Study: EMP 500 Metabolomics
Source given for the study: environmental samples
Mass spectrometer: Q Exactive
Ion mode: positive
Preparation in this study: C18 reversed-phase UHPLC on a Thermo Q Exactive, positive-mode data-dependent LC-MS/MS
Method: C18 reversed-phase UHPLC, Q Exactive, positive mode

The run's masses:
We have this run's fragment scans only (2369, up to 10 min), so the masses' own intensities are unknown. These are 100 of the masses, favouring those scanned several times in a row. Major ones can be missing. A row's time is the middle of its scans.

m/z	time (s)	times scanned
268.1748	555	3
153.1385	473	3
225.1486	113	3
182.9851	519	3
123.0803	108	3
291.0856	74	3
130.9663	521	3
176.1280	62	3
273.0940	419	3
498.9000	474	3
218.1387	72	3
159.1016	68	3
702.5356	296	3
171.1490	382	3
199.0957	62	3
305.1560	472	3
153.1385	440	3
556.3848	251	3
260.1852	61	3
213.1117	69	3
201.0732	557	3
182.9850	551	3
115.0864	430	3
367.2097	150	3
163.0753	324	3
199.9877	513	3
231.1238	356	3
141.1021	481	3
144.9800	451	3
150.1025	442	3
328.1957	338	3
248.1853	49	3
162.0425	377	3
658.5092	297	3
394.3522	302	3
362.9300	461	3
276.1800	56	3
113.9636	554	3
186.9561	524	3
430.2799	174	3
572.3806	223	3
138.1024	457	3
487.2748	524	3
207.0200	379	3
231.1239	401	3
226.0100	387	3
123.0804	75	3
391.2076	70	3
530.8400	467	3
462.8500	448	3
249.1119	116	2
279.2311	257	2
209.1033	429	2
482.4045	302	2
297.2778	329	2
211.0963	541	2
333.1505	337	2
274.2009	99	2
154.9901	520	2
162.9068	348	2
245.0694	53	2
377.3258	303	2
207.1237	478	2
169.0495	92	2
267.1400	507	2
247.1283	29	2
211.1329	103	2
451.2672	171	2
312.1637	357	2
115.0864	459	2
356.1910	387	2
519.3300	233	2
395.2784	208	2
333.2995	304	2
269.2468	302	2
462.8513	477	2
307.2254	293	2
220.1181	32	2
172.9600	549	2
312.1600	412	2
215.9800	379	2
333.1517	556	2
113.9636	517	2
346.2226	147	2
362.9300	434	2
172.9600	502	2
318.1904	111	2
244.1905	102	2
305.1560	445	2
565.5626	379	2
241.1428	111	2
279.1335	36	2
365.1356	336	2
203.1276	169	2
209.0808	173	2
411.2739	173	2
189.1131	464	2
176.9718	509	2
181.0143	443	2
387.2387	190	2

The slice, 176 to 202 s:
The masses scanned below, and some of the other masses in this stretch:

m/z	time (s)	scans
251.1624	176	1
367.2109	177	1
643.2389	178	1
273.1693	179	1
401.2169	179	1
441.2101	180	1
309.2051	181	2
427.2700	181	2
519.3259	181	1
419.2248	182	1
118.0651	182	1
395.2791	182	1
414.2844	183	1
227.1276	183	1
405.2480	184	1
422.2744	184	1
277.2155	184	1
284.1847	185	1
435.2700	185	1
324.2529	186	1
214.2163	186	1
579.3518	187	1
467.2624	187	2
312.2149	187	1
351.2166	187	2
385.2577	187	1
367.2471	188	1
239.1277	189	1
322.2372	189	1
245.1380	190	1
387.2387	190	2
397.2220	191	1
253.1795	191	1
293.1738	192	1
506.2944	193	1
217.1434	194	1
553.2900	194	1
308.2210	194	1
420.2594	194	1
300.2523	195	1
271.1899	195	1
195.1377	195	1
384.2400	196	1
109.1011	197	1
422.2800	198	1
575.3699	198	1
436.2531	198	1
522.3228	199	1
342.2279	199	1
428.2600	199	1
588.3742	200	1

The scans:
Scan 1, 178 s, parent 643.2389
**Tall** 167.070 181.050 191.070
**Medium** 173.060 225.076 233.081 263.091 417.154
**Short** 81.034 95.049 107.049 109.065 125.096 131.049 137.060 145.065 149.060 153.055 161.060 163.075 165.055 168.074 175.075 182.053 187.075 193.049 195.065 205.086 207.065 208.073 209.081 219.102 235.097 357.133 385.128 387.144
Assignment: Likely formula C33H38O13 ([M+H]+, ion C33H39O13+). Confidence 0.89.
Assigned peaks:
  m/z 81.034 C5H5O+
  m/z 95.049 C6H7O+
  m/z 107.049 C7H7O+
  m/z 131.049 C9H7O+
  m/z 137.060 C8H9O2+
  m/z 145.065 C10H9O+
  m/z 153.055 C8H9O3+
  m/z 161.060 C10H9O2+
  m/z 163.075 C10H11O2+
  m/z 165.055 C9H9O3+
  m/z 167.070 C9H11O3+
  m/z 173.060 C11H9O2+
  m/z 181.050 C9H9O4+
  m/z 187.075 C12H11O2+
  m/z 191.070 C11H11O3+
  m/z 193.049 C10H9O4+
  m/z 195.065 C10H11O4+
  m/z 205.086 C12H13O3+
  m/z 207.065 C11H11O4+
  m/z 209.081 C11H13O4+
  m/z 219.102 C13H15O3+
  m/z 225.076 C11H13O5+
  m/z 233.081 C13H13O4+
  m/z 235.097 C13H15O4+
  m/z 263.091 C14H15O5+
  m/z 357.133 C20H21O6+
  m/z 385.128 C21H21O7+
  m/z 387.144 C21H23O7+
  m/z 417.154 C22H25O8+

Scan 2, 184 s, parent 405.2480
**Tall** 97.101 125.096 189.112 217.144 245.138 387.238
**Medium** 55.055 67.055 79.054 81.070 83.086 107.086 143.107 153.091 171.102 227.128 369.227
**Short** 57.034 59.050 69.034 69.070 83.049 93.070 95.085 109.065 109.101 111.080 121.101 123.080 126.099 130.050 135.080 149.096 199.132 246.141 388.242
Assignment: Ion formula probably C20H37O8+.
Assigned peaks:
  m/z 55.055 C4H7+
  m/z 57.034 C3H5O+
  m/z 67.055 C5H7+
  m/z 69.034 C4H5O+
  m/z 69.070 C5H9+
  m/z 79.054 C6H7+
  m/z 81.070 C6H9+
  m/z 83.049 C5H7O+
  m/z 83.086 C6H11+
  m/z 93.070 C7H9+
  m/z 95.085 C7H11+
  m/z 97.101 C7H13+
  m/z 107.086 C8H11+
  m/z 109.101 C8H13+
  m/z 111.080 C7H11O+
  m/z 125.096 C8H13O+
  m/z 135.080 C9H11O+
  m/z 143.107 C8H15O2+
  m/z 153.091 C9H13O2+
  m/z 171.102 C9H15O3+
  m/z 189.112 C9H17O4+
  m/z 199.132 C11H19O3+
  m/z 217.144 C11H21O4+
  m/z 227.128 C12H19O4+
  m/z 245.138 C12H21O5+
  m/z 369.227 C20H33O6+ (loss of 2 H2O)
  m/z 387.238 C20H35O7+ (loss of H2O)

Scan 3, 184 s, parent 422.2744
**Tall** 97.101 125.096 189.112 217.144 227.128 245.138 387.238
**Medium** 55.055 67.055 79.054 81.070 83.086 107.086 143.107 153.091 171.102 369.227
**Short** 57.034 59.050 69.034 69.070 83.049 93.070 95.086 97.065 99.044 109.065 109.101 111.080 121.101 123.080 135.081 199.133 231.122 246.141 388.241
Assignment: Ion formula probably C20H40NO8+.
Assigned peaks:
  m/z 55.055 C4H7+
  m/z 57.034 C3H5O+
  m/z 59.050 C3H7O+
  m/z 67.055 C5H7+
  m/z 69.034 C4H5O+
  m/z 69.070 C5H9+
  m/z 79.054 C6H7+
  m/z 81.070 C6H9+
  m/z 83.049 C5H7O+
  m/z 83.086 C6H11+
  m/z 93.070 C7H9+
  m/z 95.086 C7H11+
  m/z 97.065 C6H9O+
  m/z 97.101 C7H13+
  m/z 99.044 C5H7O2+
  m/z 107.086 C8H11+
  m/z 109.065 C7H9O+
  m/z 109.101 C8H13+
  m/z 111.080 C7H11O+
  m/z 121.101 C9H13+
  m/z 123.080 C8H11O+
  m/z 125.096 C8H13O+
  m/z 135.081 C9H11O+
  m/z 143.107 C8H15O2+
  m/z 153.091 C9H13O2+
  m/z 171.102 C9H15O3+
  m/z 189.112 C9H17O4+
  m/z 199.133 C11H19O3+
  m/z 217.144 C11H21O4+
  m/z 227.128 C12H19O4+
  m/z 231.122 C11H19O5+
  m/z 245.138 C12H21O5+
  m/z 369.227 C20H33O6+ (loss of 2 H2O + NH3)
  m/z 387.238 C20H35O7+ (loss of H2O + NH3)

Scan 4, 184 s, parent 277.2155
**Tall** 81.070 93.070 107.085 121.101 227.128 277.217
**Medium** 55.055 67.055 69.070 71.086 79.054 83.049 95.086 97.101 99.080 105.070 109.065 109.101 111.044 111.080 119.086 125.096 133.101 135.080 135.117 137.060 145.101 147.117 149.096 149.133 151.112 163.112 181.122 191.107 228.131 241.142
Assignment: The ion is C18H29O2+. Confidence 1.00.
Assigned peaks:
  m/z 55.055 C4H7+
  m/z 67.055 C5H7+
  m/z 69.070 C5H9+
  m/z 71.086 C5H11+
  m/z 79.054 C6H7+
  m/z 81.070 C6H9+
  m/z 83.049 C5H7O+
  m/z 93.070 C7H9+
  m/z 95.086 C7H11+
  m/z 97.101 C7H13+
  m/z 99.080 C6H11O+
  m/z 105.070 C8H9+
  m/z 107.085 C8H11+
  m/z 109.065 C7H9O+
  m/z 109.101 C8H13+
  m/z 111.044 C6H7O2+
  m/z 111.080 C7H11O+
  m/z 119.086 C9H11+
  m/z 121.101 C9H13+
  m/z 125.096 C8H13O+
  m/z 133.101 C10H13+
  m/z 135.080 C9H11O+
  m/z 135.117 C10H15+
  m/z 137.060 C8H9O2+
  m/z 145.101 C11H13+
  m/z 147.117 C11H15+
  m/z 149.096 C10H13O+
  m/z 149.133 C11H17+
  m/z 151.112 C10H15O+
  m/z 163.112 C11H15O+
  m/z 181.122 C11H17O2+ (loss of C7H12)
  m/z 191.107 C12H15O2+ (loss of C6H14)
  m/z 277.217 C18H29O2+ precursor

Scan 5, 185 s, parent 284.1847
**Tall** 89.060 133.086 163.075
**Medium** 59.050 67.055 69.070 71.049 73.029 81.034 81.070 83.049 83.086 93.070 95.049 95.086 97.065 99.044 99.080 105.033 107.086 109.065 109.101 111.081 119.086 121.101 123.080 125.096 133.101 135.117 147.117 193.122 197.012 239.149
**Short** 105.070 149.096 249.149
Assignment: Likely formula C15H22O4 ([M+NH4]+, ion C15H26NO4+). A better scan would help confirm this. Confidence 0.80.
Assigned peaks:
  m/z 59.050 C3H7O+
  m/z 67.055 C5H7+
  m/z 69.070 C5H9+
  m/z 71.049 C4H7O+
  m/z 73.029 C3H5O2+
  m/z 81.034 C5H5O+
  m/z 81.070 C6H9+
  m/z 83.049 C5H7O+
  m/z 83.086 C6H11+
  m/z 93.070 C7H9+
  m/z 95.049 C6H7O+
  m/z 95.086 C7H11+
  m/z 97.065 C6H9O+
  m/z 99.044 C5H7O2+
  m/z 99.080 C6H11O+
  m/z 105.033 C7H5O+
  m/z 105.070 C8H9+
  m/z 107.086 C8H11+
  m/z 109.065 C7H9O+
  m/z 109.101 C8H13+
  m/z 111.081 C7H11O+
  m/z 119.086 C9H11+
  m/z 121.101 C9H13+
  m/z 123.080 C8H11O+
  m/z 125.096 C8H13O+
  m/z 133.101 C10H13+
  m/z 135.117 C10H15+
  m/z 147.117 C11H15+
  m/z 149.096 C10H13O+
  m/z 193.122 C12H17O2+ (loss of C3H9NO2)
  m/z 249.149 C15H21O3+ (loss of H2O + NH3)

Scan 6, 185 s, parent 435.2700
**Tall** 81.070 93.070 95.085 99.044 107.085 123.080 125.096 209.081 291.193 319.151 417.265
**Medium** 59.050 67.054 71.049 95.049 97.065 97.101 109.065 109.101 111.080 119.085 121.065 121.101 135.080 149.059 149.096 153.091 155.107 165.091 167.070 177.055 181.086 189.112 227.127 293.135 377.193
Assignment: Ion formula probably C23H40NaO6+. Another ion of the same compound would help confirm this. Confidence 0.55.
Assigned peaks:
  m/z 59.050 C3H7O+
  m/z 67.054 C5H7+
  m/z 71.049 C4H7O+
  m/z 81.070 C6H9+
  m/z 93.070 C7H9+
  m/z 95.049 C6H7O+
  m/z 95.085 C7H11+
  m/z 97.065 C6H9O+
  m/z 97.101 C7H13+
  m/z 99.044 C5H7O2+
  m/z 107.085 C8H11+
  m/z 109.065 C7H9O+
  m/z 109.101 C8H13+
  m/z 111.080 C7H11O+
  m/z 119.085 C9H11+
  m/z 121.065 C8H9O+
  m/z 121.101 C9H13+
  m/z 123.080 C8H11O+
  m/z 125.096 C8H13O+
  m/z 135.080 C9H11O+
  m/z 149.059 C9H9O2+
  m/z 149.096 C10H13O+
  m/z 153.091 C9H13O2+
  m/z 155.107 C9H15O2+
  m/z 165.091 C10H13O2+
  m/z 167.070 C9H11O3+
  m/z 177.055 C10H9O3+
  m/z 181.086 C10H13O3+
  m/z 189.112 C9H17O4+
  m/z 209.081 C11H13O4+
  m/z 227.127 C12H19O4+
  m/z 291.193 C16H28NaO3+
  m/z 293.135 C14H22NaO5+
  m/z 319.151 C16H24NaO5+
  m/z 377.193 C19H30NaO6+ (loss of C4H10)

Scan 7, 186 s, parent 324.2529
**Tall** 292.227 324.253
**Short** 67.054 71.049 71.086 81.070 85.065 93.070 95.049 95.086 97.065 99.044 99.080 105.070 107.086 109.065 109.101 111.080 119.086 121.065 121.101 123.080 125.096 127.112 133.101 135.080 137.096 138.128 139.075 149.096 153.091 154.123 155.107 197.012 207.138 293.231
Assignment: The ion is C19H34NO3+. Confidence 0.98.
Assigned peaks:
  m/z 67.054 C5H7+
  m/z 71.049 C4H7O+
  m/z 71.086 C5H11+
  m/z 81.070 C6H9+
  m/z 85.065 C5H9O+
  m/z 93.070 C7H9+
  m/z 95.049 C6H7O+
  m/z 95.086 C7H11+
  m/z 97.065 C6H9O+
  m/z 99.044 C5H7O2+
  m/z 99.080 C6H11O+
  m/z 105.070 C8H9+
  m/z 107.086 C8H11+
  m/z 109.065 C7H9O+
  m/z 109.101 C8H13+
  m/z 111.080 C7H11O+
  m/z 119.086 C9H11+
  m/z 121.065 C8H9O+
  m/z 121.101 C9H13+
  m/z 123.080 C8H11O+
  m/z 125.096 C8H13O+
  m/z 127.112 C8H15O+
  m/z 133.101 C10H13+
  m/z 135.080 C9H11O+
  m/z 137.096 C9H13O+
  m/z 138.128 C9H16N+
  m/z 139.075 C8H11O2+
  m/z 149.096 C10H13O+
  m/z 153.091 C9H13O2+
  m/z 154.123 C9H16NO+
  m/z 155.107 C9H15O2+
  m/z 207.138 C13H19O2+
  m/z 292.227 C18H30NO2+ (loss of CH4O)
  m/z 324.253 C19H34NO3+ precursor

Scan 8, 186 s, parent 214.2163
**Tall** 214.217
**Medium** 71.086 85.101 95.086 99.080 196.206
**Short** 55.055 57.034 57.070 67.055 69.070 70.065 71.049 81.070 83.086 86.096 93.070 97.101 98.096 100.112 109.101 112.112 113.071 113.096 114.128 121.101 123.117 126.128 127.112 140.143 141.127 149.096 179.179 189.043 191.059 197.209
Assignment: Likely formula C13H27NO ([M+H]+, ion C13H28NO+). Confidence 0.98.
Assigned peaks:
  m/z 55.055 C4H7+
  m/z 57.070 C4H9+
  m/z 67.055 C5H7+
  m/z 69.070 C5H9+
  m/z 70.065 C4H8N+
  m/z 71.049 C4H7O+
  m/z 71.086 C5H11+
  m/z 81.070 C6H9+
  m/z 83.086 C6H11+
  m/z 85.101 C6H13+
  m/z 95.086 C7H11+
  m/z 97.101 C7H13+
  m/z 99.080 C6H11O+
  m/z 100.112 C6H14N+
  m/z 109.101 C8H13+
  m/z 112.112 C7H14N+
  m/z 113.096 C7H13O+
  m/z 126.128 C8H16N+ (loss of C5H12O)
  m/z 127.112 C8H15O+ (loss of C5H13N)
  m/z 140.143 C9H18N+ (loss of C4H10O)
  m/z 141.127 C9H17O+ (loss of C4H11N)
  m/z 179.179 C13H23+ (loss of H2O + NH3)
  m/z 196.206 C13H26N+ (loss of H2O)
  m/z 214.217 C13H28NO+ precursor

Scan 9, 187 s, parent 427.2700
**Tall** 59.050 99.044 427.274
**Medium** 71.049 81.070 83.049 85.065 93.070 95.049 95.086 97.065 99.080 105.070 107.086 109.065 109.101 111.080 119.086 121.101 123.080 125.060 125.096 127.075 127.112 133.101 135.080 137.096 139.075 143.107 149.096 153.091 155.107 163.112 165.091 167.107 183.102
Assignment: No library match. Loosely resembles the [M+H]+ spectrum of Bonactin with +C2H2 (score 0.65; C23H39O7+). Ranked ion formulas (unconfirmed): C23H39O7+ 0.47. Small ions: 155.107 C9H15O2+, 149.096 C10H13O+, 143.107 C8H15O2+, 137.096 C9H13O+, 135.080 C9H11O+, 133.101 C10H13+, 127.075 C7H11O2+, 125.096 C8H13O+, 125.060 C7H9O2+, 121.101 C9H13+, 119.086 C9H11+, 111.080 C7H11O+, 109.101 C8H13+, 109.065 C7H9O+, 107.086 C8H11+, 105.070 C8H9+, 99.080 C6H11O+, 99.044 C5H7O2+, 97.065 C6H9O+, 95.086 C7H11+, 95.049 C6H7O+, 93.070 C7H9+, 85.065 C5H9O+, 83.049 C5H7O+, 81.070 C6H9+, 71.049 C4H7O+, 59.050 C3H7O+.

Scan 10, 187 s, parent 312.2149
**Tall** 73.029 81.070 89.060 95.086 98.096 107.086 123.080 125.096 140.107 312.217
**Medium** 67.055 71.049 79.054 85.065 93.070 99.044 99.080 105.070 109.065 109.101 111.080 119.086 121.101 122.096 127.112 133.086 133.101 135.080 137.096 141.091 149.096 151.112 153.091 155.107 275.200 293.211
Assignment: Likely formula C17H29NO4 ([M+H]+, ion C17H30NO4+). Confidence 0.72.
Assigned peaks:
  m/z 67.055 C5H7+
  m/z 71.049 C4H7O+
  m/z 73.029 C3H5O2+
  m/z 79.054 C6H7+
  m/z 81.070 C6H9+
  m/z 85.065 C5H9O+
  m/z 93.070 C7H9+
  m/z 95.086 C7H11+
  m/z 98.096 C6H12N+
  m/z 99.044 C5H7O2+
  m/z 99.080 C6H11O+
  m/z 105.070 C8H9+
  m/z 107.086 C8H11+
  m/z 109.065 C7H9O+
  m/z 109.101 C8H13+
  m/z 111.080 C7H11O+
  m/z 119.086 C9H11+
  m/z 121.101 C9H13+
  m/z 122.096 C8H12N+
  m/z 123.080 C8H11O+
  m/z 125.096 C8H13O+
  m/z 127.112 C8H15O+
  m/z 133.101 C10H13+
  m/z 135.080 C9H11O+
  m/z 137.096 C9H13O+
  m/z 140.107 C8H14NO+
  m/z 141.091 C8H13O2+
  m/z 149.096 C10H13O+
  m/z 151.112 C10H15O+
  m/z 153.091 C9H13O2+
  m/z 155.107 C9H15O2+
  m/z 312.217 C17H30NO4+ precursor

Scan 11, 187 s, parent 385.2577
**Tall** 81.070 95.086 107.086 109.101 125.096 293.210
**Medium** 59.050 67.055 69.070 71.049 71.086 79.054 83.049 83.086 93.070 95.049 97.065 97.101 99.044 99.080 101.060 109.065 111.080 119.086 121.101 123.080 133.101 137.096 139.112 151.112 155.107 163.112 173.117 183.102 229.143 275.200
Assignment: Ion formula probably C21H37O6+. Confidence 0.74.
Assigned peaks:
  m/z 59.050 C3H7O+
  m/z 67.055 C5H7+
  m/z 69.070 C5H9+
  m/z 71.049 C4H7O+
  m/z 71.086 C5H11+
  m/z 79.054 C6H7+
  m/z 81.070 C6H9+
  m/z 83.049 C5H7O+
  m/z 83.086 C6H11+
  m/z 93.070 C7H9+
  m/z 95.049 C6H7O+
  m/z 95.086 C7H11+
  m/z 97.065 C6H9O+
  m/z 97.101 C7H13+
  m/z 99.044 C5H7O2+
  m/z 99.080 C6H11O+
  m/z 101.060 C5H9O2+
  m/z 107.086 C8H11+
  m/z 109.065 C7H9O+
  m/z 109.101 C8H13+
  m/z 111.080 C7H11O+
  m/z 119.086 C9H11+
  m/z 121.101 C9H13+
  m/z 123.080 C8H11O+
  m/z 125.096 C8H13O+
  m/z 133.101 C10H13+
  m/z 137.096 C9H13O+
  m/z 139.112 C9H15O+
  m/z 151.112 C10H15O+
  m/z 155.107 C9H15O2+
  m/z 163.112 C11H15O+
  m/z 173.117 C9H17O3+
  m/z 183.102 C10H15O3+
  m/z 229.143 C12H21O4+
  m/z 275.200 C18H27O2+
  m/z 293.210 C18H29O3+ (loss of C3H8O3)

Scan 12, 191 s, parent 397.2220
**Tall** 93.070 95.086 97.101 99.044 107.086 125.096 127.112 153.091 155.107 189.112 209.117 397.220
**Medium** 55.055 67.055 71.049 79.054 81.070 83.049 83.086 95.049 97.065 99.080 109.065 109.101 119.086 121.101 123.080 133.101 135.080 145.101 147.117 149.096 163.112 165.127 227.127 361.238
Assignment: The ion is C21H33O7+. Another ion of the same compound would help confirm this. Confidence 0.95.
Assigned peaks:
  m/z 55.055 C4H7+
  m/z 67.055 C5H7+
  m/z 71.049 C4H7O+
  m/z 79.054 C6H7+
  m/z 81.070 C6H9+
  m/z 83.049 C5H7O+
  m/z 83.086 C6H11+
  m/z 93.070 C7H9+
  m/z 95.049 C6H7O+
  m/z 95.086 C7H11+
  m/z 97.065 C6H9O+
  m/z 97.101 C7H13+
  m/z 99.044 C5H7O2+
  m/z 99.080 C6H11O+
  m/z 107.086 C8H11+
  m/z 109.065 C7H9O+
  m/z 109.101 C8H13+
  m/z 119.086 C9H11+
  m/z 121.101 C9H13+
  m/z 123.080 C8H11O+
  m/z 125.096 C8H13O+
  m/z 127.112 C8H15O+
  m/z 133.101 C10H13+
  m/z 135.080 C9H11O+
  m/z 145.101 C11H13+
  m/z 147.117 C11H15+
  m/z 149.096 C10H13O+
  m/z 153.091 C9H13O2+
  m/z 155.107 C9H15O2+
  m/z 163.112 C11H15O+
  m/z 165.127 C11H17O+
  m/z 189.112 C9H17O4+
  m/z 209.117 C12H17O3+
  m/z 227.127 C12H19O4+
  m/z 397.220 C21H33O7+ precursor

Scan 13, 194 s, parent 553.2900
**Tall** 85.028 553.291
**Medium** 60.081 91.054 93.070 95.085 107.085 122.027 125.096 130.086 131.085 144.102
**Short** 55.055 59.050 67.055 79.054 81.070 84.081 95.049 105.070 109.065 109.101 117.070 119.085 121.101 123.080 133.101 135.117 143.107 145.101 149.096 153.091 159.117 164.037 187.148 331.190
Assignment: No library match. Ranked ion formulas (unconfirmed): C31H41N2O7+ 0.36. Small ions: 159.117 C12H15+, 149.096 C10H13O+, 145.101 C11H13+, 144.102 C7H14NO2+, 133.101 C10H13+, 131.085 C10H11+, 130.086 C6H12NO2+, 125.096 C8H13O+, 121.101 C9H13+, 119.085 C9H11+, 117.070 C9H9+, 109.101 C8H13+, 107.085 C8H11+, 105.070 C8H9+, 95.085 C7H11+, 95.049 C6H7O+, 93.070 C7H9+, 91.054 C7H7+, 85.028 C4H5O2+, 84.081 C5H10N+, 81.070 C6H9+, 79.054 C6H7+, 67.055 C5H7+, 60.081 C3H10N+, 59.050 C3H7O+.

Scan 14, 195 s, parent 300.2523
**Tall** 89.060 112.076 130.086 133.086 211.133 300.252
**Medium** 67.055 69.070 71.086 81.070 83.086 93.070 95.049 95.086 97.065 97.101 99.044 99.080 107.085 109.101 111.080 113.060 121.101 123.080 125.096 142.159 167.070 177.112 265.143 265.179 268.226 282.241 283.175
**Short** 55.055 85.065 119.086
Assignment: The ion is C17H34NO3+. Confidence 0.91.
Assigned peaks:
  m/z 55.055 C4H7+
  m/z 67.055 C5H7+
  m/z 69.070 C5H9+
  m/z 71.086 C5H11+
  m/z 81.070 C6H9+
  m/z 83.086 C6H11+
  m/z 85.065 C5H9O+
  m/z 93.070 C7H9+
  m/z 95.049 C6H7O+
  m/z 95.086 C7H11+
  m/z 97.065 C6H9O+
  m/z 97.101 C7H13+
  m/z 99.044 C5H7O2+
  m/z 99.080 C6H11O+
  m/z 107.085 C8H11+
  m/z 109.101 C8H13+
  m/z 111.080 C7H11O+
  m/z 112.076 C6H10NO+
  m/z 113.060 C6H9O2+
  m/z 119.086 C9H11+
  m/z 121.101 C9H13+
  m/z 123.080 C8H11O+
  m/z 125.096 C8H13O+
  m/z 130.086 C6H12NO2+
  m/z 142.159 C9H20N+
  m/z 268.226 C16H30NO2+ (loss of CH4O)
  m/z 300.252 C17H34NO3+ precursor

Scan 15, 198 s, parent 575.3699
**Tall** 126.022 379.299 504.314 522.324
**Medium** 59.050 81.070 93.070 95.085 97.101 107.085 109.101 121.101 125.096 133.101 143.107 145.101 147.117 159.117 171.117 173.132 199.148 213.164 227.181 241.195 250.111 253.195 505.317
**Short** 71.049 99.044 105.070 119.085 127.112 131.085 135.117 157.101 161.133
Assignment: [M+NH4]+ of C29H51NO7S; a weak lead is CC(CCCC(C)C1CCC2C3C(O)CC4CC(O)CCC4(C)C3CC(O)C12C)C(=O)NCCS(=O)(=O)O or something close to it. Confidence 0.52. Likely class: Steroids and steroid derivatives.
Assigned peaks:
  m/z 59.050 C3H7O+
  m/z 71.049 C4H7O+
  m/z 81.070 C6H9+
  m/z 93.070 C7H9+
  m/z 95.085 C7H11+
  m/z 97.101 C7H13+
  m/z 99.044 C5H7O2+
  m/z 105.070 C8H9+
  m/z 107.085 C8H11+
  m/z 109.101 C8H13+
  m/z 119.085 C9H11+
  m/z 121.101 C9H13+
  m/z 125.096 C8H13O+
  m/z 126.022 C2H8NO3S+
  m/z 127.112 C8H15O+
  m/z 131.085 C10H11+
  m/z 133.101 C10H13+
  m/z 135.117 C10H15+
  m/z 143.107 C8H15O2+
  m/z 145.101 C11H13+
  m/z 147.117 C11H15+
  m/z 157.101 C12H13+
  m/z 159.117 C12H15+
  m/z 161.133 C12H17+
  m/z 171.117 C13H15+
  m/z 173.132 C13H17+
  m/z 199.148 C15H19+
  m/z 213.164 C16H21+
  m/z 241.195 C18H25+
  m/z 250.111 C10H20NO4S+
  m/z 253.195 C19H25+
  m/z 504.314 C29H46NO4S+
  m/z 522.324 C29H48NO5S+ (loss of 2 H2O + NH3)
Chance of each structure for C29H51NO7S [M+NH4]+:
  CC(CCCC(C)C1CCC2C3C(O)CC4CC(O)CCC4(C)C3CC(O)C12C)C(=O)NCCS(=O)(=O)O 0.27
  CC(CCCC(C)C1CCC2C3C(O)CC4CC(O)CC(O)C4(C)C3CCC12C)C(=O)NCCS(=O)(=O)O 0.03
  something else 0.70

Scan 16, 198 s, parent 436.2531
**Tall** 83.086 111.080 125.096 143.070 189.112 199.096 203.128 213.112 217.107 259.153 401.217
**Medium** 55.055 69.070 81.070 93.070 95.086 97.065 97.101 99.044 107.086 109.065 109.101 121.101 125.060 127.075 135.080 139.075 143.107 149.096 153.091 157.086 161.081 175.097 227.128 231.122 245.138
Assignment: Ion formula probably C20H38NO9+.
Assigned peaks:
  m/z 55.055 C4H7+
  m/z 69.070 C5H9+
  m/z 81.070 C6H9+
  m/z 83.086 C6H11+
  m/z 93.070 C7H9+
  m/z 95.086 C7H11+
  m/z 97.065 C6H9O+
  m/z 97.101 C7H13+
  m/z 99.044 C5H7O2+
  m/z 107.086 C8H11+
  m/z 109.065 C7H9O+
  m/z 109.101 C8H13+
  m/z 111.080 C7H11O+
  m/z 121.101 C9H13+
  m/z 125.060 C7H9O2+
  m/z 125.096 C8H13O+
  m/z 127.075 C7H11O2+
  m/z 135.080 C9H11O+
  m/z 139.075 C8H11O2+
  m/z 143.070 C7H11O3+
  m/z 143.107 C8H15O2+
  m/z 149.096 C10H13O+
  m/z 153.091 C9H13O2+
  m/z 157.086 C8H13O3+
  m/z 161.081 C7H13O4+
  m/z 175.097 C8H15O4+
  m/z 189.112 C9H17O4+
  m/z 199.096 C10H15O4+
  m/z 203.128 C10H19O4+
  m/z 213.112 C11H17O4+
  m/z 217.107 C10H17O5+
  m/z 227.128 C12H19O4+
  m/z 231.122 C11H19O5+
  m/z 245.138 C12H21O5+
  m/z 259.153 C13H23O5+
  m/z 401.217 C20H33O8+ (loss of H2O + NH3)

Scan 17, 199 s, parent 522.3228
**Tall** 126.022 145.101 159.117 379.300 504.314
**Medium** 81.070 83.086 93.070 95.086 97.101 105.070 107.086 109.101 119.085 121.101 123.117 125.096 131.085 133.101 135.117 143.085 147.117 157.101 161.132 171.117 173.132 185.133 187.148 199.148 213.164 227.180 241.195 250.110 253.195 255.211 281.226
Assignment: Appears at about the same time as scan 15, and together they fit one molecule, C29H51NO7S, as [M+NH4]+ there and [M+H-2H2O]+ here. So this ion is probably C29H48NO5S+.
Assigned peaks:
  m/z 81.070 C6H9+
  m/z 83.086 C6H11+
  m/z 93.070 C7H9+
  m/z 95.086 C7H11+
  m/z 97.101 C7H13+
  m/z 105.070 C8H9+
  m/z 107.086 C8H11+
  m/z 109.101 C8H13+
  m/z 119.085 C9H11+
  m/z 121.101 C9H13+
  m/z 123.117 C9H15+
  m/z 125.096 C8H13O+
  m/z 126.022 C2H8NO3S+
  m/z 131.085 C10H11+
  m/z 133.101 C10H13+
  m/z 135.117 C10H15+
  m/z 143.085 C11H11+
  m/z 145.101 C11H13+
  m/z 147.117 C11H15+
  m/z 157.101 C12H13+
  m/z 159.117 C12H15+
  m/z 161.132 C12H17+
  m/z 171.117 C13H15+
  m/z 173.132 C13H17+
  m/z 185.133 C14H17+
  m/z 187.148 C14H19+
  m/z 199.148 C15H19+
  m/z 213.164 C16H21+
  m/z 227.180 C17H23+
  m/z 241.195 C18H25+
  m/z 250.110 C10H20NO4S+
  m/z 253.195 C19H25+
  m/z 255.211 C19H27+
  m/z 281.226 C21H29+
  m/z 379.300 C27H39O+
  m/z 504.314 C29H46NO4S+ (loss of H2O)

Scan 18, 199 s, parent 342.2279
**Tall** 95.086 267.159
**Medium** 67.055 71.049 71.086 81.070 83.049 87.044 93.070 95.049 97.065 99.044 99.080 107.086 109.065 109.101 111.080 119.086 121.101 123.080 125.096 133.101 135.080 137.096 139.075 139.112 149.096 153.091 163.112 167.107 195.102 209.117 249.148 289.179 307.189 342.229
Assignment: Ion formula probably C18H32NO5+. A better scan would help confirm this. Confidence 0.89.
Assigned peaks:
  m/z 67.055 C5H7+
  m/z 71.049 C4H7O+
  m/z 71.086 C5H11+
  m/z 81.070 C6H9+
  m/z 83.049 C5H7O+
  m/z 87.044 C4H7O2+
  m/z 93.070 C7H9+
  m/z 95.049 C6H7O+
  m/z 95.086 C7H11+
  m/z 97.065 C6H9O+
  m/z 99.044 C5H7O2+
  m/z 99.080 C6H11O+
  m/z 107.086 C8H11+
  m/z 109.065 C7H9O+
  m/z 109.101 C8H13+
  m/z 111.080 C7H11O+
  m/z 119.086 C9H11+
  m/z 121.101 C9H13+
  m/z 123.080 C8H11O+
  m/z 125.096 C8H13O+
  m/z 133.101 C10H13+
  m/z 135.080 C9H11O+
  m/z 137.096 C9H13O+
  m/z 139.075 C8H11O2+
  m/z 139.112 C9H15O+
  m/z 149.096 C10H13O+
  m/z 153.091 C9H13O2+
  m/z 163.112 C11H15O+
  m/z 167.107 C10H15O2+
  m/z 195.102 C11H15O3+
  m/z 209.117 C12H17O3+
  m/z 249.148 C15H21O3+
  m/z 267.159 C15H23O4+ (loss of C3H9NO)
  m/z 289.179 C18H25O3+ (loss of 2 H2O + NH3)
  m/z 307.189 C18H27O4+ (loss of H2O + NH3)
  m/z 342.229 C18H32NO5+ precursor

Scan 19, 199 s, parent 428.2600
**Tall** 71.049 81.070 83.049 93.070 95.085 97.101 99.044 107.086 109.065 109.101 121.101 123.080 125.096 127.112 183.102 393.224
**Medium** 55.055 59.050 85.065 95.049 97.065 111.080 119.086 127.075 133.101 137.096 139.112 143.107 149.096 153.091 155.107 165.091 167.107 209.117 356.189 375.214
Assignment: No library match. No formula scored well. Losses from the precursor: H2O + NH3 to 393.224. Small ions: 155.107 C9H15O2+, 149.096 C10H13O+, 143.107 C8H15O2+, 139.112 C9H15O+, 137.096 C9H13O+, 133.101 C10H13+, 127.112 C8H15O+, 127.075 C7H11O2+, 125.096 C8H13O+, 121.101 C9H13+, 119.086 C9H11+, 111.080 C7H11O+, 109.101 C8H13+, 109.065 C7H9O+, 107.086 C8H11+, 99.044 C5H7O2+, 97.101 C7H13+, 97.065 C6H9O+, 95.085 C7H11+, 93.070 C7H9+, 85.065 C5H9O+, 83.049 C5H7O+, 81.070 C6H9+, 71.049 C4H7O+, 59.050 C3H7O+, 55.055 C4H7+.

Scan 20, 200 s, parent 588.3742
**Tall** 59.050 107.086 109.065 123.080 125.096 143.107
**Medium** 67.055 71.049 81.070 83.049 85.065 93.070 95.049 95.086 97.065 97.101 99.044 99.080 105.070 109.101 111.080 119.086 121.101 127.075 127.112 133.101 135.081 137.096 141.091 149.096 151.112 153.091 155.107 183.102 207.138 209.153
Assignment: Likely formula C30H50O10 ([M+NH4]+, ion C30H54NO10+). Confidence 0.84.
Assigned peaks:
  m/z 59.050 C3H7O+
  m/z 67.055 C5H7+
  m/z 71.049 C4H7O+
  m/z 81.070 C6H9+
  m/z 83.049 C5H7O+
  m/z 85.065 C5H9O+
  m/z 93.070 C7H9+
  m/z 95.049 C6H7O+
  m/z 95.086 C7H11+
  m/z 97.065 C6H9O+
  m/z 97.101 C7H13+
  m/z 99.044 C5H7O2+
  m/z 99.080 C6H11O+
  m/z 105.070 C8H9+
  m/z 107.086 C8H11+
  m/z 109.065 C7H9O+
  m/z 109.101 C8H13+
  m/z 111.080 C7H11O+
  m/z 119.086 C9H11+
  m/z 121.101 C9H13+
  m/z 123.080 C8H11O+
  m/z 125.096 C8H13O+
  m/z 127.075 C7H11O2+
  m/z 127.112 C8H15O+
  m/z 133.101 C10H13+
  m/z 135.081 C9H11O+
  m/z 137.096 C9H13O+
  m/z 141.091 C8H13O2+
  m/z 143.107 C8H15O2+
  m/z 149.096 C10H13O+
  m/z 151.112 C10H15O+
  m/z 153.091 C9H13O2+
  m/z 155.107 C9H15O2+
  m/z 183.102 C10H15O3+
  m/z 207.138 C13H19O2+
  m/z 209.153 C13H21O2+

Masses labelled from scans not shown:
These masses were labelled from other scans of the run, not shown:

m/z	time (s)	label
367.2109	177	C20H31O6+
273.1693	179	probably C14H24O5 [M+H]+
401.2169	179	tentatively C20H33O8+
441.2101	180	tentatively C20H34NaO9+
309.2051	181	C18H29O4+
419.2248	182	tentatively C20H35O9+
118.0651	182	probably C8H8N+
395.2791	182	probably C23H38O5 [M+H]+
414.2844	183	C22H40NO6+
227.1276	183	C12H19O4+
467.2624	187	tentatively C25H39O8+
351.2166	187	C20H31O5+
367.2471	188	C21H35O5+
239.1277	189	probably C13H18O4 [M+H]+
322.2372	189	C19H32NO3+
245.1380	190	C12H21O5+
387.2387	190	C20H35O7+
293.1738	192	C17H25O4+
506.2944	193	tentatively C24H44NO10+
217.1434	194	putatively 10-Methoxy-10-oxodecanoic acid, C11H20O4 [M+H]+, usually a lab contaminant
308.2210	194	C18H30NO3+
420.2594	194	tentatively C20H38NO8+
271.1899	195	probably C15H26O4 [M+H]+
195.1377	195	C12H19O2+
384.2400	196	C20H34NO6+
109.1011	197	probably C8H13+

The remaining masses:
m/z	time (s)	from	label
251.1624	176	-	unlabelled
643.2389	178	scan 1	probably C33H38O13 [M+H]+
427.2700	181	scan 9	unlabelled
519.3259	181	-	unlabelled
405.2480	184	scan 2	tentatively C20H37O8+
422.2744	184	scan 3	tentatively C20H40NO8+
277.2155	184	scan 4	C18H29O2+
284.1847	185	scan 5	probably C15H22O4 [M+NH4]+
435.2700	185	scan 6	tentatively C23H40NaO6+
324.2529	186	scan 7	C19H34NO3+
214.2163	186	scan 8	probably C13H27NO [M+H]+
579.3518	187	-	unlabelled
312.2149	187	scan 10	probably C17H29NO4 [M+H]+
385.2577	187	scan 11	tentatively C21H37O6+
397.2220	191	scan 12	probably C21H33O7+
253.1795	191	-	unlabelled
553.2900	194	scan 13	unlabelled
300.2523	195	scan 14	C17H34NO3+
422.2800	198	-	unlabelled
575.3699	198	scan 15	tentatively CC(CCCC(C)C1CCC2C3C(O)CC4CC(O)CCC4(C)C3CC(O)C12C)C(=O)NCCS(=O)(=O)O or an isomer, C29H51NO7S [M+NH4]+
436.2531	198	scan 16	tentatively C20H38NO9+
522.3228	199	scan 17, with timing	probably [M+H-2H2O]+ of the molecule that gives 575.3699 (C29H51NO7S)
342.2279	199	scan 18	tentatively C18H32NO5+
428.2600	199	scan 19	unlabelled
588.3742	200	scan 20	probably C30H50O10 [M+NH4]+

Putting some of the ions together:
- At 198 s, 2 masses probably come from one molecule, tentatively CC(CCCC(C)C1CCC2C3C(O)CC4CC(O)CCC4(C)C3CC(O)C12C)C(=O)NCCS(=O)(=O)O or an isomer (C29H51NO7S): 575.3699 [M+NH4]+ and 522.3228 [M+H-2H2O]+.